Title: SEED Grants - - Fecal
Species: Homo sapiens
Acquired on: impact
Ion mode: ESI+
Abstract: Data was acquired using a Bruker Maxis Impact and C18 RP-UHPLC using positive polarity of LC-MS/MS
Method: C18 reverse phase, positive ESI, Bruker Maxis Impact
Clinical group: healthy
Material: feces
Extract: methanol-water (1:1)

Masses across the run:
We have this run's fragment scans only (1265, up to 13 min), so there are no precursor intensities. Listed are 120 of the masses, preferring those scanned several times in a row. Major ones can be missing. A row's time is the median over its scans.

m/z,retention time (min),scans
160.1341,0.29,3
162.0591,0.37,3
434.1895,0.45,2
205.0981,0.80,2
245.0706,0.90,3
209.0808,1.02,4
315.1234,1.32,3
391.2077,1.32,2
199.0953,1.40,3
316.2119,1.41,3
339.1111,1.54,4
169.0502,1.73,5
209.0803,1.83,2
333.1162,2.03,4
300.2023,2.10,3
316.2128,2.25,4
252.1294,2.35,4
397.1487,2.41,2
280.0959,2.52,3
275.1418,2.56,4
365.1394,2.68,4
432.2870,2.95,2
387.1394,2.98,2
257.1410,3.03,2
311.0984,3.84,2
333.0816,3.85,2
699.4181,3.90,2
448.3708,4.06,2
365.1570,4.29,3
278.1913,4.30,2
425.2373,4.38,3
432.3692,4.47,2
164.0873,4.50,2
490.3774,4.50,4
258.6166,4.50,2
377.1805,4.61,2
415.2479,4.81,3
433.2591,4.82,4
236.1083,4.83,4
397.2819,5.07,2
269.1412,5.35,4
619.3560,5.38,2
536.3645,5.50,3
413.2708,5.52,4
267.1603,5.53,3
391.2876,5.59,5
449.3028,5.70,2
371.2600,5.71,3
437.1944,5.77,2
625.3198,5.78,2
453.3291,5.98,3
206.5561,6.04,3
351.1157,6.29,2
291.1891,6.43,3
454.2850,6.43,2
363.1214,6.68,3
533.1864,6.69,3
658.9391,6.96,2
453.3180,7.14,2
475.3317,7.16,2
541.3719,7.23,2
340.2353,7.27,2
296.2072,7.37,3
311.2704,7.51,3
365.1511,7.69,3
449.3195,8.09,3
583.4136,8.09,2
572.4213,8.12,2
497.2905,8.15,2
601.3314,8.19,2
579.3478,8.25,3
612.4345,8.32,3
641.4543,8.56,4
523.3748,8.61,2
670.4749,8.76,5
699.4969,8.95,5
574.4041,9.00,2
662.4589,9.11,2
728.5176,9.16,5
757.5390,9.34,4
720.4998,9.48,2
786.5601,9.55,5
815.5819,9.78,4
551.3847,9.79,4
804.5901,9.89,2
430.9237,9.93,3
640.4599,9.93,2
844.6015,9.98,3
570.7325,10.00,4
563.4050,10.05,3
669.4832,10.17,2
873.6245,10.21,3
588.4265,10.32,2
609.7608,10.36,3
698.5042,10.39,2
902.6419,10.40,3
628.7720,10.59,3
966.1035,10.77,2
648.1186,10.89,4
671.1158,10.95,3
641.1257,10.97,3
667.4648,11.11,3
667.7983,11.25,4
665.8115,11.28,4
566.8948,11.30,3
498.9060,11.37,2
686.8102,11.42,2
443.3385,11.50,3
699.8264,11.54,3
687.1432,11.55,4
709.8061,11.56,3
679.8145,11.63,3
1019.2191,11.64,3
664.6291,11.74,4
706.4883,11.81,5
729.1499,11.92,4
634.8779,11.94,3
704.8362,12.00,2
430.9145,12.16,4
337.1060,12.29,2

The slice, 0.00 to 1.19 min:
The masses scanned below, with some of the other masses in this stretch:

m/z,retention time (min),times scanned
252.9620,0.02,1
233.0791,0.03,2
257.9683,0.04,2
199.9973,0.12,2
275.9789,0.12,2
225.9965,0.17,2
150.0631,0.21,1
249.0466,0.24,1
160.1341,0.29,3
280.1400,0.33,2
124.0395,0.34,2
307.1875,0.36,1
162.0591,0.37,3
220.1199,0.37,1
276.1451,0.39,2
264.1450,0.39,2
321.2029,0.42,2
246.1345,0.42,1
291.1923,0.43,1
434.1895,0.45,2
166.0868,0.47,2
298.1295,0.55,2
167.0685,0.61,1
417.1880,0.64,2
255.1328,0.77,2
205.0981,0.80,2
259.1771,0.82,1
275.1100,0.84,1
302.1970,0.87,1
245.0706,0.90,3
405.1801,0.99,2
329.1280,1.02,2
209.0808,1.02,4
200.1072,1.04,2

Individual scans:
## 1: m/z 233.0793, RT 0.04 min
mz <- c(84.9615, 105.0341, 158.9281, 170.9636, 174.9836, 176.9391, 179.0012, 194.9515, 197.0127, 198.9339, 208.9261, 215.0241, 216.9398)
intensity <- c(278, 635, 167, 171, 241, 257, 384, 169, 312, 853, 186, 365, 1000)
Likely inorganic or metal-containing ion. This scan alone may not settle the call. Confidence 0.78.

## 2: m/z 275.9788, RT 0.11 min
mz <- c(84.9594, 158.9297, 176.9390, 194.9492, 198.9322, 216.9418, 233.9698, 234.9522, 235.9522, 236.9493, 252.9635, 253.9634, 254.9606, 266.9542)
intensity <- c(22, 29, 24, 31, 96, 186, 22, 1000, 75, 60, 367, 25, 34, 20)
Likely inorganic or metal-containing ion. Confidence 0.80.

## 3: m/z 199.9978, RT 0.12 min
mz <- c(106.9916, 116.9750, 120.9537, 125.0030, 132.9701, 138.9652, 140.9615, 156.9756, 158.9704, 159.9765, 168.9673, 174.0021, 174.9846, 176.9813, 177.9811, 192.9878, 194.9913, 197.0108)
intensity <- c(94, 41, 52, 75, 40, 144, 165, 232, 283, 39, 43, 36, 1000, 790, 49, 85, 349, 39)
Likely inorganic or metal-containing ion. Confidence 0.80.

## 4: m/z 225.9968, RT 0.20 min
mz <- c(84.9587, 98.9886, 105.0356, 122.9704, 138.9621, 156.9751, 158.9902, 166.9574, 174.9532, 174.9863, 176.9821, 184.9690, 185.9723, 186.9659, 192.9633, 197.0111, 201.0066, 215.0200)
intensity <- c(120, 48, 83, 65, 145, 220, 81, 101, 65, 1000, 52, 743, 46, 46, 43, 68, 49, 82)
Likely inorganic or metal-containing ion. Confidence 0.80.

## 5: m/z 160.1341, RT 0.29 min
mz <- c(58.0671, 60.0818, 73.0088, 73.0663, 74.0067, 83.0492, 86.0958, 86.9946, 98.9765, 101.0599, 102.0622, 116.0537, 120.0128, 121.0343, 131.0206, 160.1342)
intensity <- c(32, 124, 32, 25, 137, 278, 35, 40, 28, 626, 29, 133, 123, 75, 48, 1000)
Best ion formula, uncertain: C8H18NO2+. Confidence 0.89.
Peaks:
- 160.1342 C8H18NO2+ precursor
- 101.0599 C5H9O2+ loss of C3H9N
- 86.0958 C5H12N+ loss of C3H6O2
- 83.0492 C5H7O+
- 60.0818 C3H10N+ loss of C5H8O2
- 58.0671 C3H8N+ loss of C5H10O2

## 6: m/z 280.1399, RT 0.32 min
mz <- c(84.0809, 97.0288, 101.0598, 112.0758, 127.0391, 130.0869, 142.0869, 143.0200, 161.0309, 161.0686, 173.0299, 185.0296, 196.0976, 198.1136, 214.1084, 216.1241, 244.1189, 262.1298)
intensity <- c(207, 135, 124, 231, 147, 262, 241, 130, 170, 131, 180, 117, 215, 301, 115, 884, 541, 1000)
Ion C11H22NO7+, likely [M+H]+ of C11H21NO7; structure open. Confidence 0.98. Class: Carboxylic acids and derivatives.
Peaks:
- 262.1298 C11H20NO6+ loss of H2O
- 244.1189 C11H18NO5+ loss of 2 H2O
- 216.1241 C10H18NO4+ loss of CH2O2 + H2O
- 214.1084 C10H16NO4+
- 198.1136 C10H16NO3+
- 196.0976 C10H14NO3+
- 142.0869 C7H12NO2+ loss of C4H10O5
- 130.0869 C6H12NO2+ loss of C5H10O5
- 127.0391 C6H7O3+
- 112.0758 C6H10NO+ loss of C5H12O6
- 101.0598 C5H9O2+ loss of C6H13NO5
- 97.0288 C5H5O2+
- 84.0809 C5H10N+ loss of C6H12O7
Ranked candidates for C11H21NO7 [M+H]+:
- 0.10 N-(1-deoxy-fructopyranos-1-yl)-valine betaine, CC(C)C(NCC1(O)OCC(O)C(O)C1O)C(=O)O
- 0.09 N-(1-Deoxy-1-fructosyl)valine, CC(C)C(NCC1(O)OC(CO)C(O)C1O)C(=O)O
- 0.04 CC(C)C(NCC(=O)C(O)C(O)C(O)CO)C(=O)O
- 0.77 not listed

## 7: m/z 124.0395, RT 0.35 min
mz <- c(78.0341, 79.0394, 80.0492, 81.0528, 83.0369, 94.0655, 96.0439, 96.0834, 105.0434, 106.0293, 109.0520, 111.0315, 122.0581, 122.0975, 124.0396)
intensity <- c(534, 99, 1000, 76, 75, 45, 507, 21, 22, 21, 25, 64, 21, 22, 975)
[M+H]+ of C6H5NO2, probably nicotinic acid, O=C(O)c1cccnc1. Confidence 0.88.
Peaks:
- 124.0396 C6H6NO2+ precursor
- 96.0439 C5H6NO+ loss of CO
- 80.0492 C5H6N+ loss of CO2
- 78.0341 C5H4N+ loss of CH2O2
Ranked candidates for C6H5NO2 [M+H]+:
- 0.88 nicotinic acid, O=C(O)c1cccnc1
- 0.12 not listed

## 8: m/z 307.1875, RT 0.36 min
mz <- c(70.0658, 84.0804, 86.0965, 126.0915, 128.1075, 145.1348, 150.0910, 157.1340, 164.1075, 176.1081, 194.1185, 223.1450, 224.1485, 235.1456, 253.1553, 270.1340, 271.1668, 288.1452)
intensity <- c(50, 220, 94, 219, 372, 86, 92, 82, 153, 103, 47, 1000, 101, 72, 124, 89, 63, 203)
Ion C13H27N2O6+, likely [M+H]+ of C13H26N2O6; structure open. Confidence 0.95.
Peaks:
- 271.1668 C13H23N2O4+ loss of 2 H2O
- 253.1553 C13H21N2O3+ loss of 3 H2O
- 235.1456 C13H19N2O2+
- 223.1450 C12H19N2O2+
- 194.1185 C11H16NO2+
- 176.1081 C11H14NO+
- 164.1075 C10H14NO+
- 157.1340 C8H17N2O+ loss of C5H10O5
- 150.0910 C9H12NO+
- 145.1348 C7H17N2O+ loss of C6H10O5
- 128.1075 C7H14NO+ loss of C6H13NO5
- 126.0915 C7H12NO+ loss of C6H15NO5
- 86.0965 C5H12N+
- 84.0804 C5H10N+
- 70.0658 C4H8N+
Ranked candidates for C13H26N2O6 [M+H]+:
- 0.18 CC(=O)NCCCCCNCC(=O)C(O)C(O)C(O)CO (in silico)
- 0.03 CC(=O)NCCCCCNCC1(O)OC(CO)C(O)C1O (in silico)
- 0.79 not listed

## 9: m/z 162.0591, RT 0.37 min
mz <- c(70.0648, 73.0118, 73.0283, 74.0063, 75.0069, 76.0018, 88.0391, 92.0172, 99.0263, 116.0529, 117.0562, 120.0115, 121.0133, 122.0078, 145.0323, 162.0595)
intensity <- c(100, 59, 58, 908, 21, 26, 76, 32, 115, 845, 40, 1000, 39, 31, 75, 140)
Ion C6H12NO2S+, likely [M+H]+ of C6H11NO2S; structure open. Confidence 0.99. Class: Carboxylic acids and derivatives.
Peaks:
- 162.0595 C6H12NO2S+ precursor
- 145.0323 C6H9O2S+ loss of NH3
- 120.0115 C3H6NO2S+ loss of C3H6
- 116.0529 C5H10NS+ loss of CH2O2
- 99.0263 C5H7S+ loss of CH5NO2
- 88.0391 C3H6NO2+ loss of C3H6S
- 74.0063 C2H4NS+ loss of C4H8O2
- 73.0283 C3H5O2+ loss of C3H7NS
- 73.0118 C3H5S+ loss of C3H7NO2
- 70.0648 C4H8N+ loss of C2H4O2S
Ranked candidates for C6H11NO2S [M+H]+:
- 0.37 S-allyl-L-cysteine, C=CCSCC(N)C(=O)O
- 0.63 not listed

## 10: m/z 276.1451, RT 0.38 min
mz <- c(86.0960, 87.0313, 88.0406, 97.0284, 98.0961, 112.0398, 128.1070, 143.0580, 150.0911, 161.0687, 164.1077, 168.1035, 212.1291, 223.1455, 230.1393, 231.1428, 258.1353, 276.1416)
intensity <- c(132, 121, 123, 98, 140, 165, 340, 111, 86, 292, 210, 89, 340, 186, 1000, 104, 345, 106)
The ion is C12H22NO6+. Confidence 1.00.
Peaks:
- 276.1416 C12H22NO6+ precursor
- 258.1353 C12H20NO5+ loss of H2O
- 230.1393 C11H20NO4+ loss of CH2O2
- 212.1291 C11H18NO3+ loss of CH2O2 + H2O
- 168.1035 C9H14NO2+ loss of C3H8O4
- 164.1077 C10H14NO+
- 150.0911 C9H12NO+
- 128.1070 C7H14NO+ loss of C5H8O5
- 112.0398 C5H6NO2+ loss of C7H16O4
- 98.0961 C6H12N+ loss of C6H10O6
- 97.0284 C5H5O2+ loss of C7H17NO4
- 88.0406 C3H6NO2+ loss of C9H16O4
- 86.0960 C5H12N+ loss of C7H10O6

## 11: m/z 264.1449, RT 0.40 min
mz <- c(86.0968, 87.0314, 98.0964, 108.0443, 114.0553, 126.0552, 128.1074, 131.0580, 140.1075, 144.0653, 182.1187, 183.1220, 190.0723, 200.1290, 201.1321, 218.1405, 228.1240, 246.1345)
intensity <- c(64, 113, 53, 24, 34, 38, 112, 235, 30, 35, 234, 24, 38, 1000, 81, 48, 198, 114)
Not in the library, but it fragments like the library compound (CC(C)(C)C(N)C(=O)OCC(=O)C(O)C(O)C(O)CO) offset by -30.0106 = -CH2O. Likely C11H21NO6, observed as [M+H]+. The scaffold is a hypothesis.
Peaks:
- 246.1345 C11H20NO5+ loss of H2O
- 228.1240 C11H18NO4+ loss of 2 H2O
- 218.1405 C10H20NO4+ loss of CH2O2
- 200.1290 C10H18NO3+ loss of CH2O2 + H2O
- 182.1187 C10H16NO2+
- 140.1075 C8H14NO+ loss of C3H8O5
- 128.1074 C7H14NO+ loss of C4H8O5
- 126.0552 C6H8NO2+
- 98.0964 C6H12N+ loss of C5H10O6
- 86.0968 C5H12N+ loss of C6H10O6

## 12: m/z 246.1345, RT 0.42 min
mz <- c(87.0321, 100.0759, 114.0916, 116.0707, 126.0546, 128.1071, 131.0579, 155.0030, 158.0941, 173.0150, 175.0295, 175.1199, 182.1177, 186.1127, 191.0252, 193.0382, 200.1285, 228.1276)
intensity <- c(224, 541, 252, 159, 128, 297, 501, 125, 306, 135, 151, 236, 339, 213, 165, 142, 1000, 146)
The ion is C11H20NO5+. Confidence 0.99.
Peaks:
- 200.1285 C10H18NO3+ loss of CH2O2
- 186.1127 C9H16NO3+ loss of C2H4O2
- 182.1177 C10H16NO2+ loss of CH2O2 + H2O
- 128.1071 C7H14NO+ loss of C4H6O4
- 126.0546 C6H8NO2+ loss of C5H12O3
- 116.0707 C5H10NO2+ loss of C6H10O3
- 114.0916 C6H12NO+ loss of C5H8O4
- 100.0759 C5H10NO+ loss of C6H10O4

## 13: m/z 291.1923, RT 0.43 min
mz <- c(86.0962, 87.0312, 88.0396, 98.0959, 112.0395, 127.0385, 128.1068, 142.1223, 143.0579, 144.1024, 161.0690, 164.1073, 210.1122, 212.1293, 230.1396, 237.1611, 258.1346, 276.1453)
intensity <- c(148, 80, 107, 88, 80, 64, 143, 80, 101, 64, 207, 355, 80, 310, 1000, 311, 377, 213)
Ranked ion formulas (unconfirmed): C13H27N2O5+ 0.17. Precursor loses 3 H2O to 237.1611. Small ions: 98.0959 C6H12N+, 88.0396 C3H6NO2+, 86.0962 C5H12N+.

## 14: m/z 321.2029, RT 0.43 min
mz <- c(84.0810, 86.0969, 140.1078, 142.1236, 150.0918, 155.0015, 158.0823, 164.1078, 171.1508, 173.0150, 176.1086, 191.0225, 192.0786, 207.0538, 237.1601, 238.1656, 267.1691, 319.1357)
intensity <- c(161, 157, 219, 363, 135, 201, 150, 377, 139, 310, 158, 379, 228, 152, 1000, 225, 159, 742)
Ion C14H29N2O6+, likely [M+H]+ of C14H28N2O6; structure open. This scan alone may not settle the call. Confidence 0.91.
Peaks:
- 267.1691 C14H23N2O3+ loss of 3 H2O
- 237.1601 C13H21N2O2+
- 176.1086 C11H14NO+
- 171.1508 C9H19N2O+ loss of C5H10O5
- 164.1078 C10H14NO+
- 158.0823 C7H12NO3+ loss of C7H17NO3
- 150.0918 C9H12NO+
- 142.1236 C8H16NO+ loss of C6H13NO5
- 140.1078 C8H14NO+ loss of C6H15NO5
- 86.0969 C5H12N+
- 84.0810 C5H10N+
Ranked candidates for C14H28N2O6 [M+H]+:
- 0.18 CCC(=O)NCCCCCNCC(=O)C(O)C(O)C(O)CO (in silico)
- 0.82 not listed

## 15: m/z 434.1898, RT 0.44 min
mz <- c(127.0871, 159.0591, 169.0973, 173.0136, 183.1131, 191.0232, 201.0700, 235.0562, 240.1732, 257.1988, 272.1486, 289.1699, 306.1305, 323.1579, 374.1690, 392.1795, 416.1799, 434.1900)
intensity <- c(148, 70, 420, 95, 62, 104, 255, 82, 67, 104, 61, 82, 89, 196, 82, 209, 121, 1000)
Ion C17H32N5O4S2+, likely [M+H]+ of C17H31N5O4S2; structure open. Confidence 0.81.
Peaks:
- 434.1900 C17H32N5O4S2+ precursor
- 416.1799 C17H30N5O3S2+ loss of H2O
- 392.1795 C15H30N5O3S2+ loss of C2H2O
- 374.1690 C15H28N5O2S2+ loss of C2H4O2
- 257.1988 C12H25N4O2+ loss of C5H7NO2S2
- 240.1732 C12H22N3O2+ loss of C5H10N2O2S2
- 183.1131 C9H15N2O2+
- 173.0136 C4H5N4O2S+
- 169.0973 C8H13N2O2+
- 159.0591 C6H11N2OS+
- 127.0871 C6H11N2O+

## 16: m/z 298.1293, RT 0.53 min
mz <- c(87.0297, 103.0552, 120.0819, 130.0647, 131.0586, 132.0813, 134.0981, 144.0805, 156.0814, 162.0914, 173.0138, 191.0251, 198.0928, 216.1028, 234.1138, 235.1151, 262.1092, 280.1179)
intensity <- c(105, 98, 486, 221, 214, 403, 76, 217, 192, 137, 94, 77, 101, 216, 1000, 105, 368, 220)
Ion C14H20NO6+, likely [M+H]+ of C14H19NO6; structure open. Confidence 0.97.
Peaks:
- 280.1179 C14H18NO5+ loss of H2O
- 262.1092 C14H16NO4+ loss of 2 H2O
- 234.1138 C13H16NO3+ loss of CH2O2 + H2O
- 216.1028 C13H14NO2+
- 198.0928 C13H12NO+
- 162.0914 C10H12NO+ loss of C4H8O5
- 156.0814 C11H10N+
- 144.0805 C10H10N+ loss of C4H10O6
- 134.0981 C9H12N+ loss of C5H8O6
- 132.0813 C9H10N+ loss of C5H10O6
- 130.0647 C9H8N+ loss of C5H12O6
- 120.0819 C8H10N+ loss of C6H10O6
- 103.0552 C8H7+ loss of C6H13NO6
Ranked candidates for C14H19NO6 [M+H]+:
- 0.28 O=C(O)C(Cc1ccccc1)NCC1(O)OCC(O)C1O
- 0.05 O=CC(NC(Cc1ccccc1)C(=O)O)C(O)C(O)CO (in silico)
- 0.03 O=C(O)C(Cc1ccccc1)N=CC(O)C(O)C(O)CO (in silico)
- 0.64 not listed

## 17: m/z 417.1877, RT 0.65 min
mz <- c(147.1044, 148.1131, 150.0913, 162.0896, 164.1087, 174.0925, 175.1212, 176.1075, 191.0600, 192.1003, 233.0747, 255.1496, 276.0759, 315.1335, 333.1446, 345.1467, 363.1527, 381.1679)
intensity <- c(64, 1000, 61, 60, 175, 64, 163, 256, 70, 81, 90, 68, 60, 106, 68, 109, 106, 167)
Ranked ion formulas (unconfirmed): C18H29N2O9+ 0.19. Precursor loses 2 H2O to 381.1679, 3 H2O to 363.1527.

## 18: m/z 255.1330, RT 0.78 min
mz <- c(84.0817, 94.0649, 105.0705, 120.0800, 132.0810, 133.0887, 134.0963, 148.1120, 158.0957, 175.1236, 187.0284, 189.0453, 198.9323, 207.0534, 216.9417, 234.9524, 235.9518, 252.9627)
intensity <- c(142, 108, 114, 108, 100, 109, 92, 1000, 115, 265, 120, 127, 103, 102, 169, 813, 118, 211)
Best ion formula, uncertain: C12H19N2O4+. This scan alone may not settle the call. Confidence 0.84.
Peaks:
- 175.1236 C11H15N2+ loss of CH4O4
- 158.0957 C11H12N+
- 148.1120 C10H14N+ loss of C2H5NO4
- 134.0963 C9H12N+ loss of C3H7NO4
- 132.0810 C9H10N+ loss of C3H9NO4
- 120.0800 C8H10N+ loss of C4H9NO4
- 105.0705 C8H9+ loss of C4H10N2O4
- 94.0649 C6H8N+ loss of C6H11NO4
- 84.0817 C5H10N+ loss of C7H9NO4

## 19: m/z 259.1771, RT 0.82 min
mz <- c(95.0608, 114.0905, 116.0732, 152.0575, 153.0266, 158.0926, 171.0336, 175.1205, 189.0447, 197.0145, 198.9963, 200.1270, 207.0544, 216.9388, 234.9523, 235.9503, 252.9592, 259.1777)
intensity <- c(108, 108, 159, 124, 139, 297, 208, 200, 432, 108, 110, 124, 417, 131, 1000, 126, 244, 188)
Ion C11H23N4O3+, likely [M+H]+ of C11H22N4O3; structure open. Much of the strong signal is not assigned to this ion.

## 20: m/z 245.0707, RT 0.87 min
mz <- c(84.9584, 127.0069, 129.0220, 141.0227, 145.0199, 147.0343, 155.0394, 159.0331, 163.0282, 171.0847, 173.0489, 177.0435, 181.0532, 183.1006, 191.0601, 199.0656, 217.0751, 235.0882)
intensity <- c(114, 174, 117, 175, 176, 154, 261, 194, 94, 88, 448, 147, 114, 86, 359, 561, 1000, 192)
Likely metal adduct ion. This scan alone may not settle the call. Confidence 0.82.

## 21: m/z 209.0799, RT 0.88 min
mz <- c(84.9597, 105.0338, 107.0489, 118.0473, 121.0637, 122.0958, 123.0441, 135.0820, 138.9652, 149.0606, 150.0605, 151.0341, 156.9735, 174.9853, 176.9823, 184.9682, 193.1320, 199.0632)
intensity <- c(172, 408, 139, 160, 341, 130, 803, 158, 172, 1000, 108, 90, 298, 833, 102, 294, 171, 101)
Best ion formula, uncertain: C11H13O4+. Confidence 0.79.
Peaks:
- 149.0606 C9H9O2+ loss of C2H4O2
- 135.0820 C9H11O+ loss of C2H2O3
- 123.0441 C7H7O2+ loss of C4H6O2
- 121.0637 C8H9O+ loss of C3H4O3
- 107.0489 C7H7O+ loss of C4H6O3
- 105.0338 C7H5O+ loss of C4H8O3

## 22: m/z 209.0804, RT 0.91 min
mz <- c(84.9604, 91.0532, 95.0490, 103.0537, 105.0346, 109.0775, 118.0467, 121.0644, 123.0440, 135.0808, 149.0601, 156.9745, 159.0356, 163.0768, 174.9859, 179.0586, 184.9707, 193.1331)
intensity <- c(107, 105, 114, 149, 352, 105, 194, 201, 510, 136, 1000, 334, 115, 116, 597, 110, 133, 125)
The ion is C11H13O4+. Confidence 0.95.
Peaks:
- 163.0768 C10H11O2+ loss of CH2O2
- 149.0601 C9H9O2+ loss of C2H4O2
- 135.0808 C9H11O+ loss of C2H2O3
- 123.0440 C7H7O2+ loss of C4H6O2
- 121.0644 C8H9O+ loss of C3H4O3
- 105.0346 C7H5O+ loss of C4H8O3
- 103.0537 C8H7+ loss of C3H6O4
- 95.0490 C6H7O+ loss of C5H6O3
- 91.0532 C7H7+ loss of C4H6O4

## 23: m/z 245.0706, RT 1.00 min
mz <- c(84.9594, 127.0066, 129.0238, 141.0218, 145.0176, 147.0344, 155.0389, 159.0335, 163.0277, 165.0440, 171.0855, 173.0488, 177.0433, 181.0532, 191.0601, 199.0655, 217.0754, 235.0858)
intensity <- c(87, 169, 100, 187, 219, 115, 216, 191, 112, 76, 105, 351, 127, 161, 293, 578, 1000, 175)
Ranked ion formulas (unconfirmed): C8H13N4O3S+ 0.59. Top candidate: [M+H]+ of C8H12N4O3S. Under C8H13N4O3S+: fragment formulas: 217.0754 C7H13N4O2S+, 199.0655 C7H11N4OS+, 191.0601 C5H11N4O2S+, 181.0532 C7H9N4S+, 177.0433 C4H9N4O2S+, 173.0488 C5H9N4OS+, 159.0335 C4H7N4OS+, 155.0389 C5H7N4S+, 141.0218 C4H5N4S+. Precursor loses CO to 217.0754, CH2O2 to 199.0655, CH2O2 + H2O to 181.0532.

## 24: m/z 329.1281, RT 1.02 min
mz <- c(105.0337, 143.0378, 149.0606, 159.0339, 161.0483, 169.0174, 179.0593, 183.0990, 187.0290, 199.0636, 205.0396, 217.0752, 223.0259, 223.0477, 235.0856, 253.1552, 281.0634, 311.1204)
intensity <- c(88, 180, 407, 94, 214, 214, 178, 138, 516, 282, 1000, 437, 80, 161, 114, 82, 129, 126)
Likely metal adduct ion. Confidence 0.60.

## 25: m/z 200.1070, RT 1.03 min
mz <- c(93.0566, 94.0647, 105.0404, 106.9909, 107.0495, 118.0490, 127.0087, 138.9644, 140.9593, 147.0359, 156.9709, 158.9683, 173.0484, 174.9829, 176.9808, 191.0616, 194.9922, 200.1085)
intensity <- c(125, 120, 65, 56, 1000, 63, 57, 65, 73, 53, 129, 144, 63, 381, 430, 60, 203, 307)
Ion C13H14NO+, likely [M+H]+ of C13H13NO; structure open.

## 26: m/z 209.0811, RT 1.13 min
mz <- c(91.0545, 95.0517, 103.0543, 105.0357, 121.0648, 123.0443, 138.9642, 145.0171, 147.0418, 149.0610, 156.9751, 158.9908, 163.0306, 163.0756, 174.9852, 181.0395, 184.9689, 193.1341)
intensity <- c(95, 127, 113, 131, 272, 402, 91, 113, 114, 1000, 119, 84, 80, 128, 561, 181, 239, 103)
Ion C11H13O4+, likely [M+H]+ of C11H12O4; structure open. Confidence 0.70.
Peaks:
- 163.0756 C10H11O2+ loss of CH2O2
- 149.0610 C9H9O2+ loss of C2H4O2
- 123.0443 C7H7O2+ loss of C4H6O2
- 121.0648 C8H9O+ loss of C3H4O3
- 103.0543 C8H7+ loss of C3H6O4
- 91.0545 C7H7+ loss of C4H6O4

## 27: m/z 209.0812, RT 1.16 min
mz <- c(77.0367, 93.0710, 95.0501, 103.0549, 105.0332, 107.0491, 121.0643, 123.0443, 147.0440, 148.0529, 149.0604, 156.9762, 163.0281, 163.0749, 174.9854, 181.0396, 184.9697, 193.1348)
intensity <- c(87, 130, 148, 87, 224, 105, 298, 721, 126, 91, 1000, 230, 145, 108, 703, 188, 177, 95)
Ion C11H13O4+, likely [M+H]+ of C11H12O4; structure open. Confidence 0.80.
Peaks:
- 163.0749 C10H11O2+ loss of CH2O2
- 149.0604 C9H9O2+ loss of C2H4O2
- 147.0440 C9H7O2+ loss of C2H6O2
- 123.0443 C7H7O2+ loss of C4H6O2
- 121.0643 C8H9O+ loss of C3H4O3
- 107.0491 C7H7O+ loss of C4H6O3
- 105.0332 C7H5O+ loss of C4H8O3
- 103.0549 C8H7+ loss of C3H6O4
- 95.0501 C6H7O+ loss of C5H6O3
- 93.0710 C7H9+ loss of C4H4O4

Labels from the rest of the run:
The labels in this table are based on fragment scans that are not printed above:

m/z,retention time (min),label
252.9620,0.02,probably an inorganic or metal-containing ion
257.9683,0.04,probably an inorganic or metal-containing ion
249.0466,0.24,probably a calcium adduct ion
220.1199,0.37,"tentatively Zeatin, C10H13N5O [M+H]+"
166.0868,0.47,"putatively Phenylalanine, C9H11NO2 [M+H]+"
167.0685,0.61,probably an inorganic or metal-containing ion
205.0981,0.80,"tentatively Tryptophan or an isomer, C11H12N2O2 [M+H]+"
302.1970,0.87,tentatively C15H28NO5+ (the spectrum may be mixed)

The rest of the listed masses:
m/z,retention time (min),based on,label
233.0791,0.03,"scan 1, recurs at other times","probably an inorganic or metal-containing ion (perhaps background, or a peak's tail)"
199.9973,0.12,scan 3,probably an inorganic or metal-containing ion
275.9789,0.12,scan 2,probably an inorganic or metal-containing ion
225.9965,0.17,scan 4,probably an inorganic or metal-containing ion
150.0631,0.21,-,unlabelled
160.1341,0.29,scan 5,tentatively C8H18NO2+
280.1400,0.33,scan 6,probably C11H21NO7 [M+H]+
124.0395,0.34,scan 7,"likely nicotinic acid, C6H5NO2 [M+H]+"
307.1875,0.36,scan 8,probably C13H26N2O6 [M+H]+
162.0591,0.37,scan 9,probably C6H11NO2S [M+H]+
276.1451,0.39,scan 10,C12H22NO6+
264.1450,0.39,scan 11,probably C11H21NO6 [M+H]+
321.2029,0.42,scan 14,probably C14H28N2O6 [M+H]+
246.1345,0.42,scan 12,C11H20NO5+
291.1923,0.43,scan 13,unlabelled
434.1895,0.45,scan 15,probably C17H31N5O4S2 [M+H]+
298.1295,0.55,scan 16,probably C14H19NO6 [M+H]+
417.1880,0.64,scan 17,unlabelled
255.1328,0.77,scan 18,tentatively C12H19N2O4+
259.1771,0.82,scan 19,probably C11H22N4O3 [M+H]+ (the spectrum may be mixed)
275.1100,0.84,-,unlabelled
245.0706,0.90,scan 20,probably a metal adduct ion
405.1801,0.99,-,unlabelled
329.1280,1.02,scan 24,probably a metal adduct ion
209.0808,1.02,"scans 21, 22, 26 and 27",probably C11H12O4 [M+H]+
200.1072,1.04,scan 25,probably C13H13NO [M+H]+